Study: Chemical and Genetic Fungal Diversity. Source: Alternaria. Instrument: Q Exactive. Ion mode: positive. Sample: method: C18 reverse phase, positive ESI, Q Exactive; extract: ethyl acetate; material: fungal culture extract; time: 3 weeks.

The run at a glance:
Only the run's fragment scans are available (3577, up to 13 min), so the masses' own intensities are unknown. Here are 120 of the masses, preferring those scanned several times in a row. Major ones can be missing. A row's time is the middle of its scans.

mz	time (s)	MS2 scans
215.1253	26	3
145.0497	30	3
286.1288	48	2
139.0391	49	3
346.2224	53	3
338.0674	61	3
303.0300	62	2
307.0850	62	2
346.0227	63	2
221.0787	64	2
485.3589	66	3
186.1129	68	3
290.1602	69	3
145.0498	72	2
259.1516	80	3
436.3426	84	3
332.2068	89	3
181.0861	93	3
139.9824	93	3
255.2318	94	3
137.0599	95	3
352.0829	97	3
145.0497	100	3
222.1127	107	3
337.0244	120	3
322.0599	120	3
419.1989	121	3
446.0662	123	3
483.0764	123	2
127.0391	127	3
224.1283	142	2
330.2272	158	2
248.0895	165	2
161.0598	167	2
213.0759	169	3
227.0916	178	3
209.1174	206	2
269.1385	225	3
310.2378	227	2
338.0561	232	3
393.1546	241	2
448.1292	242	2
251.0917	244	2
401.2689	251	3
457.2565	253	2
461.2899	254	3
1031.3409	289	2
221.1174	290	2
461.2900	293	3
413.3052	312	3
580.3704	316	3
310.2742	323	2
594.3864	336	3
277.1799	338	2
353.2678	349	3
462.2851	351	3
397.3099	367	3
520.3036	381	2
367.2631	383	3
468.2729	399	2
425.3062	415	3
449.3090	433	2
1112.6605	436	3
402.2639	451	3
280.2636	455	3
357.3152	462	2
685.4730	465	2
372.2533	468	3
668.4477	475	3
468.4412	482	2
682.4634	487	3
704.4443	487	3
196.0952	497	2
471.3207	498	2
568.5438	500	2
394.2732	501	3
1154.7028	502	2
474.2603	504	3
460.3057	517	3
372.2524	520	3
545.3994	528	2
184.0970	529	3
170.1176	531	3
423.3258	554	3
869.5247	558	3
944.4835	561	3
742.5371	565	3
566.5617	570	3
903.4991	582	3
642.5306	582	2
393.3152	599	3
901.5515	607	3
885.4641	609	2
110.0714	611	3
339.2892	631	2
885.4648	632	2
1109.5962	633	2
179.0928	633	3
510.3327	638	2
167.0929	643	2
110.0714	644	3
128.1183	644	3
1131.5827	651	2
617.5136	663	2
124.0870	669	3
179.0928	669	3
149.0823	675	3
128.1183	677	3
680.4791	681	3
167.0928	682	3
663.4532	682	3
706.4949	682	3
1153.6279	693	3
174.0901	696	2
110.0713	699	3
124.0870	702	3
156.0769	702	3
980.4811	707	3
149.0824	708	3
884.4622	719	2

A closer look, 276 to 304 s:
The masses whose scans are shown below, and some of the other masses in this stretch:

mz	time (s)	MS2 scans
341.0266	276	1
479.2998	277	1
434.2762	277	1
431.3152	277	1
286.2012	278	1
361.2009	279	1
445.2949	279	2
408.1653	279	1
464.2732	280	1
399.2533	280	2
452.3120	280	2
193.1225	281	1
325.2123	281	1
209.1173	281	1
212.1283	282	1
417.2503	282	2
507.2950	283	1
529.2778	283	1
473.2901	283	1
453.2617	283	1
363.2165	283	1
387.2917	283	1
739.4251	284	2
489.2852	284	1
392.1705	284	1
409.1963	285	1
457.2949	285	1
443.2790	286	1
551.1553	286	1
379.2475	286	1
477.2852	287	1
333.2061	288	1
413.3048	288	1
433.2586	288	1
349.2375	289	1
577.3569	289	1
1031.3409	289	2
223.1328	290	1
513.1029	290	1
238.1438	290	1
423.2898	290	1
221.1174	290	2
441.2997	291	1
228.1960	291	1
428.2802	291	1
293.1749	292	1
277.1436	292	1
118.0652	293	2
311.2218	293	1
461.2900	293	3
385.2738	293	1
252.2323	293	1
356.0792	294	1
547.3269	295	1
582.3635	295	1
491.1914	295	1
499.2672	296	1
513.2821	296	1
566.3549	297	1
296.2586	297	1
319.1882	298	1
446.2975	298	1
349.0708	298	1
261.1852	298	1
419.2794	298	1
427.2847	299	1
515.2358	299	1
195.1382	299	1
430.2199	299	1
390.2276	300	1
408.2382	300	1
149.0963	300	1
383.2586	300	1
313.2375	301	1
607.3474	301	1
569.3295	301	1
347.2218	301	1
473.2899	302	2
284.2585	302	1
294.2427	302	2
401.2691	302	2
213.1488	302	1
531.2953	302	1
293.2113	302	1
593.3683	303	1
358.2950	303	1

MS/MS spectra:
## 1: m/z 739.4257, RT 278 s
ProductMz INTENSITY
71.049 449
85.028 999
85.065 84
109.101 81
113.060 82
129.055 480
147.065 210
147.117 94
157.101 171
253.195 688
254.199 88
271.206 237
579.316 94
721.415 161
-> [M+H]+ of C39H62O13; a weak lead is CC1OC(OC2C(OC3CCC4(C)C(=CCC5C4CCC4(C)C5CC5OC6(CCC(CO)CO6)C(C)C54)C3)OC(CO)C(O)C2O)C(O)C(O)C1O or something close to it. Likely class: Steroids and steroid derivatives.
Annotated peaks:
721.415 = C39H61O12+ loss of H2O
579.316 = C31H47O10+
271.206 = C19H27O+
253.195 = C19H25+
157.101 = C12H13+
147.117 = C11H15+
147.065 = C6H11O4+
129.055 = C6H9O3+
113.060 = C6H9O2+
109.101 = C8H13+
85.065 = C5H9O+
85.028 = C4H5O2+
71.049 = C4H7O+

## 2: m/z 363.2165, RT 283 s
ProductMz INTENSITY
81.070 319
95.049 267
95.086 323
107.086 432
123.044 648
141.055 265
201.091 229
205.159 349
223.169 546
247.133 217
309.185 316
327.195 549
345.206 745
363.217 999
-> Ion formula C21H31O5+; adduct and structure open. Likely class: Prenol lipids.
Annotated peaks:
363.217 = C21H31O5+ (precursor)
345.206 = C21H29O4+ loss of H2O
327.195 = C21H27O3+ loss of 2 H2O
309.185 = C21H25O2+ loss of 3 H2O
247.133 = C15H19O3+
223.169 = C14H23O2+
205.159 = C14H21O+
201.091 = C13H13O2+
141.055 = C7H9O3+
123.044 = C7H7O2+
107.086 = C8H11+
95.086 = C7H11+
95.049 = C6H7O+
81.070 = C6H9+

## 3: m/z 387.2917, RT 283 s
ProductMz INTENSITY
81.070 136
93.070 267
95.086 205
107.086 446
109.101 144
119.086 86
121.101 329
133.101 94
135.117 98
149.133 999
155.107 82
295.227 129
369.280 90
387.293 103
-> Ion formula probably C25H39O3+.
Annotated peaks:
387.293 = C25H39O3+ (precursor)
369.280 = C25H37O2+ loss of H2O
295.227 = C18H31O3+ loss of C7H8
155.107 = C9H15O2+
149.133 = C11H17+
135.117 = C10H15+
133.101 = C10H13+
121.101 = C9H13+
119.086 = C9H11+
109.101 = C8H13+
107.086 = C8H11+
95.086 = C7H11+
93.070 = C7H9+
81.070 = C6H9+

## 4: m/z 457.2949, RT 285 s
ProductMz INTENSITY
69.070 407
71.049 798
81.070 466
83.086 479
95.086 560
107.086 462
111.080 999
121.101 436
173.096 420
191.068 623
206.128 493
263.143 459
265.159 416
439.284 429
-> Ion formula C28H41O5+; adduct and structure open.
Annotated peaks:
439.284 = C28H39O4+ loss of H2O
265.159 = C19H21O+
173.096 = C12H13O+
121.101 = C9H13+
111.080 = C7H11O+
107.086 = C8H11+
95.086 = C7H11+
83.086 = C6H11+
81.070 = C6H9+
71.049 = C4H7O+
69.070 = C5H9+

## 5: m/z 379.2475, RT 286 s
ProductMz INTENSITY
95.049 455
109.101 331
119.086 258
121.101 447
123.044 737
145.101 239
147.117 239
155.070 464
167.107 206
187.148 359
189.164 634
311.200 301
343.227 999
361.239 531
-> Ion formula C22H35O5+; adduct and structure open. Likely class: Prenol lipids.
Annotated peaks:
361.239 = C22H33O4+ loss of H2O
343.227 = C22H31O3+ loss of 2 H2O
311.200 = C21H27O2+
189.164 = C14H21+
187.148 = C14H19+
167.107 = C10H15O2+
155.070 = C8H11O3+
147.117 = C11H15+
145.101 = C11H13+
123.044 = C7H7O2+
121.101 = C9H13+
119.086 = C9H11+
109.101 = C8H13+
95.049 = C6H7O+

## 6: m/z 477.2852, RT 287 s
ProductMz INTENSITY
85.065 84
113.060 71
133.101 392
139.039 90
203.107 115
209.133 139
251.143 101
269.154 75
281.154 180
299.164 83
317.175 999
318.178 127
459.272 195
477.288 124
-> Ion C27H41O7+, likely [M+H]+ of C27H40O7; structure open.
Annotated peaks:
477.288 = C27H41O7+ (precursor)
317.175 = C19H25O4+
299.164 = C19H23O3+
269.154 = C18H21O2+
251.143 = C18H19O+
209.133 = C16H17+
203.107 = C13H15O2+
139.039 = C7H7O3+
133.101 = C10H13+
113.060 = C6H9O2+
85.065 = C5H9O+

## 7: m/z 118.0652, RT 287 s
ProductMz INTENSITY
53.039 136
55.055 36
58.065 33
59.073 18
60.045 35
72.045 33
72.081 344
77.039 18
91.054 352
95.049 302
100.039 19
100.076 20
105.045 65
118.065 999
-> Ion formula probably C8H8N+.

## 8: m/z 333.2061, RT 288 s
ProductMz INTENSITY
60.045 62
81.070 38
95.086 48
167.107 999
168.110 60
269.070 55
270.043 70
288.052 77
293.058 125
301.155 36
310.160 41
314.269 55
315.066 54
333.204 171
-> Ion formula C20H29O4+; adduct and structure open.
Annotated peaks:
333.204 = C20H29O4+ (precursor)
167.107 = C10H15O2+
95.086 = C7H11+

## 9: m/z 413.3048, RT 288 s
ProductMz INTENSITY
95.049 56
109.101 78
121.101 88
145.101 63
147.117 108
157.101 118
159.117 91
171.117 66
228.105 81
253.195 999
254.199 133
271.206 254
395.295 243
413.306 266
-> Level 3: related to the [M+H-H2O]+ ion of diosgenin, CC1CCC2(OC1)OC1CC3C4CC=C5CC(O)CCC5(C)C4CCC3(C)C1C2C, with +O (+15.9949 Da). Ion formula C27H41O3+. The scaffold is a hypothesis.
Annotated peaks:
413.306 = C27H41O3+ (precursor)
395.295 = C27H39O2+ loss of H2O
271.206 = C19H27O+
253.195 = C19H25+
171.117 = C13H15+
159.117 = C12H15+
157.101 = C12H13+
147.117 = C11H15+
145.101 = C11H13+
121.101 = C9H13+
109.101 = C8H13+
95.049 = C6H7O+

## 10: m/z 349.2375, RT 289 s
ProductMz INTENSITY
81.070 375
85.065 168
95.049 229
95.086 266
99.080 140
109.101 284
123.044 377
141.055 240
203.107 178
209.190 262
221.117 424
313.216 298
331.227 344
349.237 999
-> Ion formula C21H33O4+; adduct and structure open. Likely class: Prenol lipids.
Annotated peaks:
349.237 = C21H33O4+ (precursor)
331.227 = C21H31O3+ loss of H2O
313.216 = C21H29O2+ loss of 2 H2O
221.117 = C13H17O3+
209.190 = C14H25O+
203.107 = C13H15O2+
141.055 = C7H9O3+
123.044 = C7H7O2+
109.101 = C8H13+
99.080 = C6H11O+
95.086 = C7H11+
95.049 = C6H7O+
85.065 = C5H9O+
81.070 = C6H9+

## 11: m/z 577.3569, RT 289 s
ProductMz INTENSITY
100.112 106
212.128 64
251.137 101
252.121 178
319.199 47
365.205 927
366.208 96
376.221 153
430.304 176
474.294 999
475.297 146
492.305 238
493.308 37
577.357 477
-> Ion C28H50N4NaO7+, likely [M+Na]+ of C28H50N4O7; structure open.
Annotated peaks:
577.357 = C28H50N4NaO7+ (precursor)
492.305 = C24H43N3NaO6+ loss of C4H7NO
474.294 = C24H41N3NaO5+
430.304 = C23H41N3NaO3+
376.221 = C18H31N3NaO4+
252.121 = C11H19NNaO4+
251.137 = C11H20N2NaO3+
212.128 = C11H18NO3+
100.112 = C6H14N+

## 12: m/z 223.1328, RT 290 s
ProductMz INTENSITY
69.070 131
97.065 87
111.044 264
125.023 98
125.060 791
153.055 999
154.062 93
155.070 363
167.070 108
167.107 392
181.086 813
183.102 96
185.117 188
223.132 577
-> Ion formula C13H19O3+; adduct and structure open. Likely class: Pyrans.
Annotated peaks:
223.132 = C13H19O3+ (precursor)
185.117 = C10H17O3+ loss of C3H2
183.102 = C10H15O3+ loss of C3H4
181.086 = C10H13O3+ loss of C3H6
167.107 = C10H15O2+ loss of C3H4O
167.070 = C9H11O3+ loss of C4H8
155.070 = C8H11O3+ loss of C5H8
153.055 = C8H9O3+ loss of C5H10
125.060 = C7H9O2+ loss of C6H10O
125.023 = C6H5O3+ loss of C7H14
111.044 = C6H7O2+
97.065 = C6H9O+
69.070 = C5H9+

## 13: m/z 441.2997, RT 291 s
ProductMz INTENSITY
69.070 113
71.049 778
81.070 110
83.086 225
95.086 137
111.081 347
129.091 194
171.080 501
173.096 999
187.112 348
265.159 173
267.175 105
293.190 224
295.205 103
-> Ion formula C28H41O4+; adduct and structure open. Likely class: Steroids and steroid derivatives.
Annotated peaks:
295.205 = C21H27O+
293.190 = C21H25O+
267.175 = C19H23O+
265.159 = C19H21O+
187.112 = C13H15O+
173.096 = C12H13O+
171.080 = C12H11O+
129.091 = C7H13O2+
111.081 = C7H11O+
95.086 = C7H11+
83.086 = C6H11+
81.070 = C6H9+
71.049 = C4H7O+
69.070 = C5H9+

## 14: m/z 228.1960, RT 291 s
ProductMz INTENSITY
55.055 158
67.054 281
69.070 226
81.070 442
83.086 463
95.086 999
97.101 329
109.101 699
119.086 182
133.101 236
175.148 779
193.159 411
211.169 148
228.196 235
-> Ion formula C13H26NO2+; adduct and structure open. Likely class: Fatty Acyls.
Annotated peaks:
228.196 = C13H26NO2+ (precursor)
211.169 = C13H23O2+ loss of NH3
193.159 = C13H21O+ loss of H2O + NH3
175.148 = C13H19+ loss of 2 H2O + NH3
133.101 = C10H13+
119.086 = C9H11+
109.101 = C8H13+
97.101 = C7H13+
95.086 = C7H11+
83.086 = C6H11+
81.070 = C6H9+
69.070 = C5H9+
67.054 = C5H7+
55.055 = C4H7+

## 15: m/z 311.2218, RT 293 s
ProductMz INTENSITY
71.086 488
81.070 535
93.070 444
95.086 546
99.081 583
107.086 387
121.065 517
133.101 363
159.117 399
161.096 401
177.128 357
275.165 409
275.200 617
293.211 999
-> Ion formula C18H31O4+; adduct and structure open.
Annotated peaks:
293.211 = C18H29O3+ loss of H2O
275.200 = C18H27O2+ loss of 2 H2O
177.128 = C12H17O+
161.096 = C11H13O+
159.117 = C12H15+
133.101 = C10H13+
121.065 = C8H9O+
107.086 = C8H11+
99.081 = C6H11O+
95.086 = C7H11+
93.070 = C7H9+
81.070 = C6H9+
71.086 = C5H11+

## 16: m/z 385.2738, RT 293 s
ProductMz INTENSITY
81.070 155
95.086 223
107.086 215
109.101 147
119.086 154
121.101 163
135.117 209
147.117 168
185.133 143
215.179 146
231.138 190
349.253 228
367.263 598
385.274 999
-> Ion formula C25H37O3+; adduct and structure open.
Annotated peaks:
385.274 = C25H37O3+ (precursor)
367.263 = C25H35O2+ loss of H2O
349.253 = C25H33O+ loss of 2 H2O
231.138 = C15H19O2+
215.179 = C16H23+
185.133 = C14H17+
147.117 = C11H15+
135.117 = C10H15+
121.101 = C9H13+
119.086 = C9H11+
109.101 = C8H13+
107.086 = C8H11+
95.086 = C7H11+
81.070 = C6H9+

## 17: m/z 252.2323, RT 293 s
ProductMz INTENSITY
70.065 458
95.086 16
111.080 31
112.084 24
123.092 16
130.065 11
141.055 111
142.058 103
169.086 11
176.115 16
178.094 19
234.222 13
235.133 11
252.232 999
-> Ion formula C16H30NO+; adduct and structure open.
Annotated peaks:
252.232 = C16H30NO+ (precursor)
111.080 = C7H11O+
70.065 = C4H8N+

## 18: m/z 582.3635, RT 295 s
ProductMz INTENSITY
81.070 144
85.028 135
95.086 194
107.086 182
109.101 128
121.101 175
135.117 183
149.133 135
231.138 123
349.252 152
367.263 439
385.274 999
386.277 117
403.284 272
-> Ion C31H52NO9+, likely [M+NH4]+ of C31H48O9; structure open.
Annotated peaks:
403.284 = C25H39O4+
385.274 = C25H37O3+
231.138 = C15H19O2+
149.133 = C11H17+
135.117 = C10H15+
121.101 = C9H13+
109.101 = C8H13+
107.086 = C8H11+
95.086 = C7H11+
85.028 = C4H5O2+
81.070 = C6H9+

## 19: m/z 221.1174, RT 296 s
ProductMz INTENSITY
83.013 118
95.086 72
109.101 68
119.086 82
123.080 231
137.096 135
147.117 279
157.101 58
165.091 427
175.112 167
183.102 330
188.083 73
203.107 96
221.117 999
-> Ion formula C13H17O3+; adduct and structure open.
Annotated peaks:
221.117 = C13H17O3+ (precursor)
203.107 = C13H15O2+ loss of H2O
188.083 = C12H12O2+•
183.102 = C10H15O3+ loss of C3H2
175.112 = C12H15O+ loss of CH2O2
165.091 = C10H13O2+ loss of C3H4O
157.101 = C12H13+ loss of CH2O2 + H2O
147.117 = C11H15+ loss of C2H2O3
137.096 = C9H13O+ loss of C4H4O2
123.080 = C8H11O+ loss of C5H6O2
119.086 = C9H11+
109.101 = C8H13+
95.086 = C7H11+
83.013 = C4H3O2+

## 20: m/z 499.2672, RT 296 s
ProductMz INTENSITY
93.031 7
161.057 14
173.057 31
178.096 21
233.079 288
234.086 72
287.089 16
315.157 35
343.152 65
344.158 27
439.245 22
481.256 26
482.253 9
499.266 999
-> Ion C27H40NaO7+, likely [M+Na]+ of C27H40O7; structure open.
Annotated peaks:
499.266 = C27H40NaO7+ (precursor)
481.256 = C27H38NaO6+ loss of H2O
439.245 = C25H36NaO5+ loss of C2H4O2
343.152 = C18H24NaO5+
315.157 = C17H24NaO4+
287.089 = C14H16NaO5+
234.086 = C11H15NaO4+•
233.079 = C11H14NaO4+
173.057 = C9H10NaO2+
161.057 = C8H10NaO2+
Chance of each structure for C27H40O7 [M+Na]+:
asnovolin I, COC(=O)CCC1(C)C(C(C)(C)O)CCC(C)C12CC1(C)C(C)=C(C(=O)OC)C(=O)C(C)=C1O2 0.13
not listed 0.87

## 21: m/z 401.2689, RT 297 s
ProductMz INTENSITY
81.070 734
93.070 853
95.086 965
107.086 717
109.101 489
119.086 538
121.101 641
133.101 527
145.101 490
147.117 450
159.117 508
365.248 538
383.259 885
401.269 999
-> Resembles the [M+H]+ spectrum of terpestacin (CC1=CCC2(C)C(=O)C(=O)C(=C(C)CO)C2CCC(C)C(O)CCC(C)=CCC1, m/z 403.2843); the precursor differs by -H2. Ion C25H37O4+, neutral C25H36O4. Suggests two fewer hydrogens (one more ring or double bond). The link is tentative.
Annotated peaks:
401.269 = C25H37O4+ (precursor)
383.259 = C25H35O3+ loss of H2O
365.248 = C25H33O2+ loss of 2 H2O
159.117 = C12H15+
147.117 = C11H15+
145.101 = C11H13+
133.101 = C10H13+
121.101 = C9H13+
119.086 = C9H11+
109.101 = C8H13+
107.086 = C8H11+
95.086 = C7H11+
93.070 = C7H9+
81.070 = C6H9+

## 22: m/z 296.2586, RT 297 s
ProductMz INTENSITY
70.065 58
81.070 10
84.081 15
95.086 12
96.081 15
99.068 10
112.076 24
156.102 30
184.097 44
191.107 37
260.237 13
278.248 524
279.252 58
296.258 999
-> Ion formula C18H34NO2+; adduct and structure open.
Annotated peaks:
296.258 = C18H34NO2+ (precursor)
278.248 = C18H32NO+ loss of H2O
156.102 = C8H14NO2+
112.076 = C6H10NO+
70.065 = C4H8N+

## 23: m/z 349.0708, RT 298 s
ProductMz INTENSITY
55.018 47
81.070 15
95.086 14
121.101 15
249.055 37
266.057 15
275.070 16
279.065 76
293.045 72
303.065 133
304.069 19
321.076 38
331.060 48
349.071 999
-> Ion C20H13O6+, likely [M+H]+ of C20H12O6; structure open.
Annotated peaks:
349.071 = C20H13O6+ (precursor)
331.060 = C20H11O5+ loss of H2O
321.076 = C19H13O5+ loss of CO
303.065 = C19H11O4+ loss of CH2O2
293.045 = C17H9O5+ loss of C3H4O
279.065 = C17H11O4+ loss of C3H2O2
275.070 = C18H11O3+ loss of C2H2O3
266.057 = C16H10O4+•
249.055 = C16H9O3+
55.018 = C3H3O+
Chance of each structure for C20H12O6 [M+H]+:
Hortein, O=C1CCC(=O)c2c1c(O)c(O)c1c2-c2ccc(O)c3c(O)ccc-1c23 0.20
not listed 0.80

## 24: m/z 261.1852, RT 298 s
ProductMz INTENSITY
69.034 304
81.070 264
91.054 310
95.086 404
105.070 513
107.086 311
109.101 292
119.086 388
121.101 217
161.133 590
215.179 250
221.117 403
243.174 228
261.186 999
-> Ion formula C17H25O2+; adduct and structure open.
Annotated peaks:
261.186 = C17H25O2+ (precursor)
243.174 = C17H23O+ loss of H2O
215.179 = C16H23+ loss of CH2O2
161.133 = C12H17+
121.101 = C9H13+
119.086 = C9H11+
109.101 = C8H13+
107.086 = C8H11+
105.070 = C8H9+
95.086 = C7H11+
91.054 = C7H7+
81.070 = C6H9+
69.034 = C4H5O+

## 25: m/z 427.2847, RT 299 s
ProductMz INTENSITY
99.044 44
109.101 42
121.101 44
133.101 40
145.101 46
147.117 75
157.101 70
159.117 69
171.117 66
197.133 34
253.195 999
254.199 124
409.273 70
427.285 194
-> Ion formula C27H39O4+; adduct and structure open. Likely class: Steroids and steroid derivatives.
Annotated peaks:
427.285 = C27H39O4+ (precursor)
409.273 = C27H37O3+ loss of H2O
253.195 = C19H25+
171.117 = C13H15+
159.117 = C12H15+
157.101 = C12H13+
147.117 = C11H15+
145.101 = C11H13+
121.101 = C9H13+
109.101 = C8H13+
99.044 = C5H7O2+

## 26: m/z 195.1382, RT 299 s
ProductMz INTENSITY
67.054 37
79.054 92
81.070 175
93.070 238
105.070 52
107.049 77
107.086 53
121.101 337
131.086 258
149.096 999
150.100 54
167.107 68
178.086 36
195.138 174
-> Ion C12H19O2+, likely [M+H]+ of C12H18O2; structure open.
Annotated peaks:
195.138 = C12H19O2+ (precursor)
167.107 = C10H15O2+ loss of C2H4
149.096 = C10H13O+ loss of C2H6O
131.086 = C10H11+
121.101 = C9H13+ loss of C3H6O2
107.086 = C8H11+ loss of C4H8O2
107.049 = C7H7O+ loss of C5H12O
105.070 = C8H9+ loss of C4H10O2
93.070 = C7H9+
81.070 = C6H9+
79.054 = C6H7+

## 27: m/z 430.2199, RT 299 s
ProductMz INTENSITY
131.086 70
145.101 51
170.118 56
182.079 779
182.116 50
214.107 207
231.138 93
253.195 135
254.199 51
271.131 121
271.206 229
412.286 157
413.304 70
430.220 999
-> [M+Na]+ of C22H33NO6; a weak lead is Berkedrimane B, CC(=O)NC(C(=O)OC1CCC(C)(C)C2CC=C3C(=O)OCC3(O)C12C)C(C)C or something close to it.
Annotated peaks:
430.220 = C22H33NNaO6+ (precursor)
271.206 = C19H27O+
271.131 = C15H20NaO3+
253.195 = C19H25+
231.138 = C15H19O2+
214.107 = C10H16NO4+
182.116 = C8H17NNaO2+
182.079 = C7H13NNaO3+
170.118 = C9H16NO2+
145.101 = C11H13+
131.086 = C10H11+
Chance of each structure for C22H33NO6 [M+Na]+:
Berkedrimane B, CC(=O)NC(C(=O)OC1CCC(C)(C)C2CC=C3C(=O)OCC3(O)C12C)C(C)C 0.20
Minioluteumide E, CC(=O)NC(C(=O)OC1CC2C(C)(C)CCC(O)C2(C)C2=C1C(=O)OC2)C(C)C 0.04
Minioluteumide D, CC(=O)NC(C(=O)OC1CCC(C)(C)C2CC(O)C3=C(COC3=O)C12C)C(C)C 0.03
not listed 0.73

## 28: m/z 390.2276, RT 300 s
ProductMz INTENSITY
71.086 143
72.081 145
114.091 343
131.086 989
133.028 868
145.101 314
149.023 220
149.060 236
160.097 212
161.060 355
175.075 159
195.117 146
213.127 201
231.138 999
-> Ion formula C22H32NO5+; adduct and structure open. Likely class: Naphthofurans.
Annotated peaks:
231.138 = C15H19O2+
213.127 = C15H17O+
195.117 = C15H15+
175.075 = C11H11O2+
161.060 = C10H9O2+
160.097 = C7H14NO3+
149.060 = C9H9O2+
149.023 = C8H5O3+
145.101 = C11H13+
133.028 = C8H5O2+
131.086 = C10H11+
114.091 = C6H12NO+
72.081 = C4H10N+
71.086 = C5H11+

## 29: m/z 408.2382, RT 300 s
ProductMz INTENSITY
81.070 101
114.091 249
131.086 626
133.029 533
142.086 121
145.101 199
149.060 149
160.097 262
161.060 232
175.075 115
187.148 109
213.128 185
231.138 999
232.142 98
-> Appears at about the same time as scan 27, and the two masses fit one molecule, C22H33NO6, as [M+Na]+ there and [M+H]+ here. That would make the ion C22H34NO6+.
Annotated peaks:
231.138 = C15H19O2+
213.128 = C15H17O+
187.148 = C14H19+
175.075 = C11H11O2+
161.060 = C10H9O2+
160.097 = C7H14NO3+
149.060 = C9H9O2+
145.101 = C11H13+
142.086 = C7H12NO2+
133.029 = C8H5O2+
131.086 = C10H11+
114.091 = C6H12NO+
81.070 = C6H9+
Chance of each structure for C22H33NO6 [M+H]+:
Berkedrimane B, CC(=O)NC(C(=O)OC1CCC(C)(C)C2CC=C3C(=O)OCC3(O)C12C)C(C)C 0.47
Minioluteumide D, CC(=O)NC(C(=O)OC1CCC(C)(C)C2CC(O)C3=C(COC3=O)C12C)C(C)C 0.08
not listed 0.45

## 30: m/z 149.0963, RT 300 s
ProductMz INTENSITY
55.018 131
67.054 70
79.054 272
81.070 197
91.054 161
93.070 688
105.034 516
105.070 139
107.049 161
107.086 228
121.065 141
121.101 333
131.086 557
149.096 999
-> Ion formula C10H13O+; adduct and structure open.
Annotated peaks:
149.096 = C10H13O+ (precursor)
131.086 = C10H11+ loss of H2O
121.101 = C9H13+ loss of CO
121.065 = C8H9O+ loss of C2H4
107.086 = C8H11+ loss of C2H2O
107.049 = C7H7O+ loss of C3H6
105.070 = C8H9+ loss of C2H4O
105.034 = C7H5O+ loss of C3H8
93.070 = C7H9+ loss of C3H4O
91.054 = C7H7+ loss of C3H6O
81.070 = C6H9+ loss of C4H4O
79.054 = C6H7+ loss of C4H6O
67.054 = C5H7+ loss of C5H6O
55.018 = C3H3O+ loss of C7H10

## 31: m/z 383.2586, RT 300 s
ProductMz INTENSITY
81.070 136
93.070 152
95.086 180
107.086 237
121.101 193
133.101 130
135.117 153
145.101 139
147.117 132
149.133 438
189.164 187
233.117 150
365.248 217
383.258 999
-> Elutes with scan 21, and the two masses fit one molecule, C25H36O4, as [M+H]+ there and [M+H-H2O]+ here. The ion is then C25H35O3+.
Annotated peaks:
383.258 = C25H35O3+ (precursor)
365.248 = C25H33O2+ loss of H2O
233.117 = C14H17O3+
189.164 = C14H21+
149.133 = C11H17+
147.117 = C11H15+
145.101 = C11H13+
135.117 = C10H15+
133.101 = C10H13+
121.101 = C9H13+
107.086 = C8H11+
95.086 = C7H11+
93.070 = C7H9+
81.070 = C6H9+

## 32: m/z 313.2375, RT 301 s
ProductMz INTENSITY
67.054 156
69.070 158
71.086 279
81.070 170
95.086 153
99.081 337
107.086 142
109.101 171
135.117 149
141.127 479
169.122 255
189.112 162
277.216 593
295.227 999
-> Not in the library, but it fragments like FA 18:2;O offset by +15.9949 = +O. Formula C18H32O4, [M+H]+. The link is tentative.
Annotated peaks:
295.227 = C18H31O3+ loss of H2O
277.216 = C18H29O2+ loss of 2 H2O
169.122 = C10H17O2+
135.117 = C10H15+
109.101 = C8H13+
107.086 = C8H11+
99.081 = C6H11O+
95.086 = C7H11+
81.070 = C6H9+
71.086 = C5H11+
69.070 = C5H9+
67.054 = C5H7+

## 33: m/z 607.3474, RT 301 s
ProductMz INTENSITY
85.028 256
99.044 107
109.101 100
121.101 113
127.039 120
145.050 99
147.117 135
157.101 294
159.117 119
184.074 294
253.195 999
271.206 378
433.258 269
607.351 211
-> Ion formula C33H51O10+; adduct and structure open. Likely class: Steroids and steroid derivatives.
Annotated peaks:
607.351 = C33H51O10+ (precursor)
433.258 = C25H37O6+
271.206 = C19H27O+
253.195 = C19H25+
159.117 = C12H15+
157.101 = C12H13+
147.117 = C11H15+
145.050 = C6H9O4+
127.039 = C6H7O3+
121.101 = C9H13+
109.101 = C8H13+
99.044 = C5H7O2+
85.028 = C4H5O2+

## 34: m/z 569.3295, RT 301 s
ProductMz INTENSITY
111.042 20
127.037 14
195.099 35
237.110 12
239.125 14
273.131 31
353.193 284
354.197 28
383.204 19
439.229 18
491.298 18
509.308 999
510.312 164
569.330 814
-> Ion C28H50NaO10+, likely [M+Na]+ of C28H50O10; structure open. Likely class: Prenol lipids.
Annotated peaks:
569.330 = C28H50NaO10+ (precursor)
509.308 = C26H46NaO8+ loss of C2H4O2
353.193 = C17H30NaO6+
Chance of each structure for C28H50O10 [M+Na]+:
Cosmosporaside H, CC(=O)OC(CC(O)C(C)(O)CCC=C(C)C)C(C)=CCOC(C(O)CO)C(O)C(CO)OCC=C(C)C 0.18
not listed 0.82

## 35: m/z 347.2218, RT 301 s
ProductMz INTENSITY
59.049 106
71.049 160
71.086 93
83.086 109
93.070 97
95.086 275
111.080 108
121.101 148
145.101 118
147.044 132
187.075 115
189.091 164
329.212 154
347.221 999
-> Ion formula C21H31O4+; adduct and structure open.
Annotated peaks:
347.221 = C21H31O4+ (precursor)
329.212 = C21H29O3+ loss of H2O
189.091 = C12H13O2+
187.075 = C12H11O2+
147.044 = C9H7O2+
145.101 = C11H13+
121.101 = C9H13+
111.080 = C7H11O+
95.086 = C7H11+
93.070 = C7H9+
83.086 = C6H11+
71.086 = C5H11+
71.049 = C4H7O+
59.049 = C3H7O+

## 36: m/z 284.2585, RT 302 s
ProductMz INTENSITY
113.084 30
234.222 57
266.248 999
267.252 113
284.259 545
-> Ion C17H34NO2+, likely [M+H]+ of C17H33NO2; structure open.
Annotated peaks:
284.259 = C17H34NO2+ (precursor)
266.248 = C17H32NO+ loss of H2O
234.222 = C16H28N+

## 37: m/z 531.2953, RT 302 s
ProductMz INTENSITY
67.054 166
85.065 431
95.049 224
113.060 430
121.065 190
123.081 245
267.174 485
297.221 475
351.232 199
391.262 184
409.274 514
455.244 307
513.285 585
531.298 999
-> Precursor ion composition C30H43O8+; no structure assigned.
Annotated peaks:
531.298 = C30H43O8+ (precursor)
513.285 = C30H41O7+ loss of H2O
455.244 = C27H35O6+ loss of C3H8O2
409.274 = C27H37O3+
391.262 = C27H35O2+
351.232 = C24H31O2+
297.221 = C21H29O+
267.174 = C19H23O+
123.081 = C8H11O+
121.065 = C8H9O+
113.060 = C6H9O2+
95.049 = C6H7O+
85.065 = C5H9O+
67.054 = C5H7+

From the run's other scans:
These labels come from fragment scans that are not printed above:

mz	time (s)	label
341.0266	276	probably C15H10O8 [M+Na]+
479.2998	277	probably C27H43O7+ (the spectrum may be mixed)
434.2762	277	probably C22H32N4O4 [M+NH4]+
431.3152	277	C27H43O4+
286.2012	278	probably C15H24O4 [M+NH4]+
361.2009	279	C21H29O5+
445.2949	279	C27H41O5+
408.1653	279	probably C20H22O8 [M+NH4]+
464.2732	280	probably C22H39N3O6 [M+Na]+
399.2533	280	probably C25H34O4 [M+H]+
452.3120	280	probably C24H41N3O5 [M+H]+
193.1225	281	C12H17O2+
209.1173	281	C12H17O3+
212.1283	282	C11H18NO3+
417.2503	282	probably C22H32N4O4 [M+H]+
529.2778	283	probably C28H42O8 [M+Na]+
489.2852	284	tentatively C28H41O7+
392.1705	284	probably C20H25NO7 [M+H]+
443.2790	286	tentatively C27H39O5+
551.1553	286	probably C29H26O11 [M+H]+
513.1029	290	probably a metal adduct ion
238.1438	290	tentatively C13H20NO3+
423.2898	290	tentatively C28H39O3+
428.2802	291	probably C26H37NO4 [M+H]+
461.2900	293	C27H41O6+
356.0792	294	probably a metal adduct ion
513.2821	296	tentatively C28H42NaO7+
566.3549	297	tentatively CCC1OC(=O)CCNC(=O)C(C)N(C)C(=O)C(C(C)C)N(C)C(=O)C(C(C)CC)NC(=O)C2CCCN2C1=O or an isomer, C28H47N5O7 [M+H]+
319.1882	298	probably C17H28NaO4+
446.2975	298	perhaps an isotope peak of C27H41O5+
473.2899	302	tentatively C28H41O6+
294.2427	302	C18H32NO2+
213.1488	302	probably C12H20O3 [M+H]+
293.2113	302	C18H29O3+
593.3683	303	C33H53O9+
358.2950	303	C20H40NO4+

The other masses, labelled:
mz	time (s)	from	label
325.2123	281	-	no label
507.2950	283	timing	probably [M+H]+ of the molecule that gives 529.2778 (C28H42O8)
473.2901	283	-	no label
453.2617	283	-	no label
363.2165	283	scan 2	C21H31O5+
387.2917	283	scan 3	tentatively C25H39O3+
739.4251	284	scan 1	tentatively CC1OC(OC2C(OC3CCC4(C)C(=CCC5C4CCC4(C)C5CC5OC6(CCC(CO)CO6)C(C)C54)C3)OC(CO)C(O)C2O)C(O)C(O)C1O or an isomer, C39H62O13 [M+H]+
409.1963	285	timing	probably [M+NH4]+ of the molecule that gives 392.1705 (C20H25NO7)
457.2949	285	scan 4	C28H41O5+
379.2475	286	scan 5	C22H35O5+
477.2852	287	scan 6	probably C27H40O7 [M+H]+
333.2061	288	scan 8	C20H29O4+
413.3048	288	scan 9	C27H41O3+
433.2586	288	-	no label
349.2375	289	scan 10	C21H33O4+
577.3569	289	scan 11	probably C28H50N4O7 [M+Na]+
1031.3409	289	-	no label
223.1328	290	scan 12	C13H19O3+
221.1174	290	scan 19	C13H17O3+
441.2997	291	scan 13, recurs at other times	C28H41O4+ (perhaps background, or a peak's tail)
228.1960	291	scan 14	C13H26NO2+
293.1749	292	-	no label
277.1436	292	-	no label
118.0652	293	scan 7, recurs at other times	tentatively C8H8N+ (perhaps background, or a peak's tail)
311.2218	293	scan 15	C18H31O4+
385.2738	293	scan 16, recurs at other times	C25H37O3+ (perhaps background, or a peak's tail)
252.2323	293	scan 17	C16H30NO+
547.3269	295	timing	probably [M+H-H2O]+ of the molecule that gives 582.3635 (C31H48O9)
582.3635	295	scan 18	probably C31H48O9 [M+NH4]+
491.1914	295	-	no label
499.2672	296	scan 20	probably C27H40O7 [M+Na]+
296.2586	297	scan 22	C18H34NO2+
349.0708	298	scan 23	probably C20H12O6 [M+H]+
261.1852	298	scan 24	C17H25O2+
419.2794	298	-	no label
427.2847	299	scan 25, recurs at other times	C27H39O4+ (perhaps background, or a peak's tail)
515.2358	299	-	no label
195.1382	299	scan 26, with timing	probably [M+H-H2O]+ of the molecule that gives 213.1488 (C12H20O3)
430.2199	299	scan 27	tentatively Berkedrimane B or an isomer, C22H33NO6 [M+Na]+
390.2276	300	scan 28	C22H32NO5+
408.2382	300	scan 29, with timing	probably [M+H]+ of the molecule that gives 430.2199 (tentatively Berkedrimane B or an isomer)
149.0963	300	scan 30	C10H13O+
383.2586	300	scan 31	C25H35O3+
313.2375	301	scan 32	probably C18H32O4 [M+H]+
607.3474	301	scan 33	C33H51O10+
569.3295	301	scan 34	probably C28H50O10 [M+Na]+
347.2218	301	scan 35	C21H31O4+
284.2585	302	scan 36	probably C17H33NO2 [M+H]+
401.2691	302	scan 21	probably C25H36O4 [M+H]+
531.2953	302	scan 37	C30H43O8+

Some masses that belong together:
- At 283 s, 2 masses probably come from one molecule, C28H42O8: 529.2778 [M+Na]+ and 507.2950 [M+H]+.
- At 284 s, 2 masses probably come from one molecule, C20H25NO7: 392.1705 [M+H]+ and 409.1963 [M+NH4]+.
- At 295 s, 2 masses probably come from one molecule, C31H48O9: 582.3635 [M+NH4]+ and 547.3269 [M+H-H2O]+.
- At 299 s, 2 masses probably come from one molecule, tentatively Berkedrimane B or an isomer (C22H33NO6): 430.2199 [M+Na]+ and 408.2382 [M+H]+.
- At 302 s, 2 masses probably come from one molecule, C12H20O3: 213.1488 [M+H]+ and 195.1382 [M+H-H2O]+.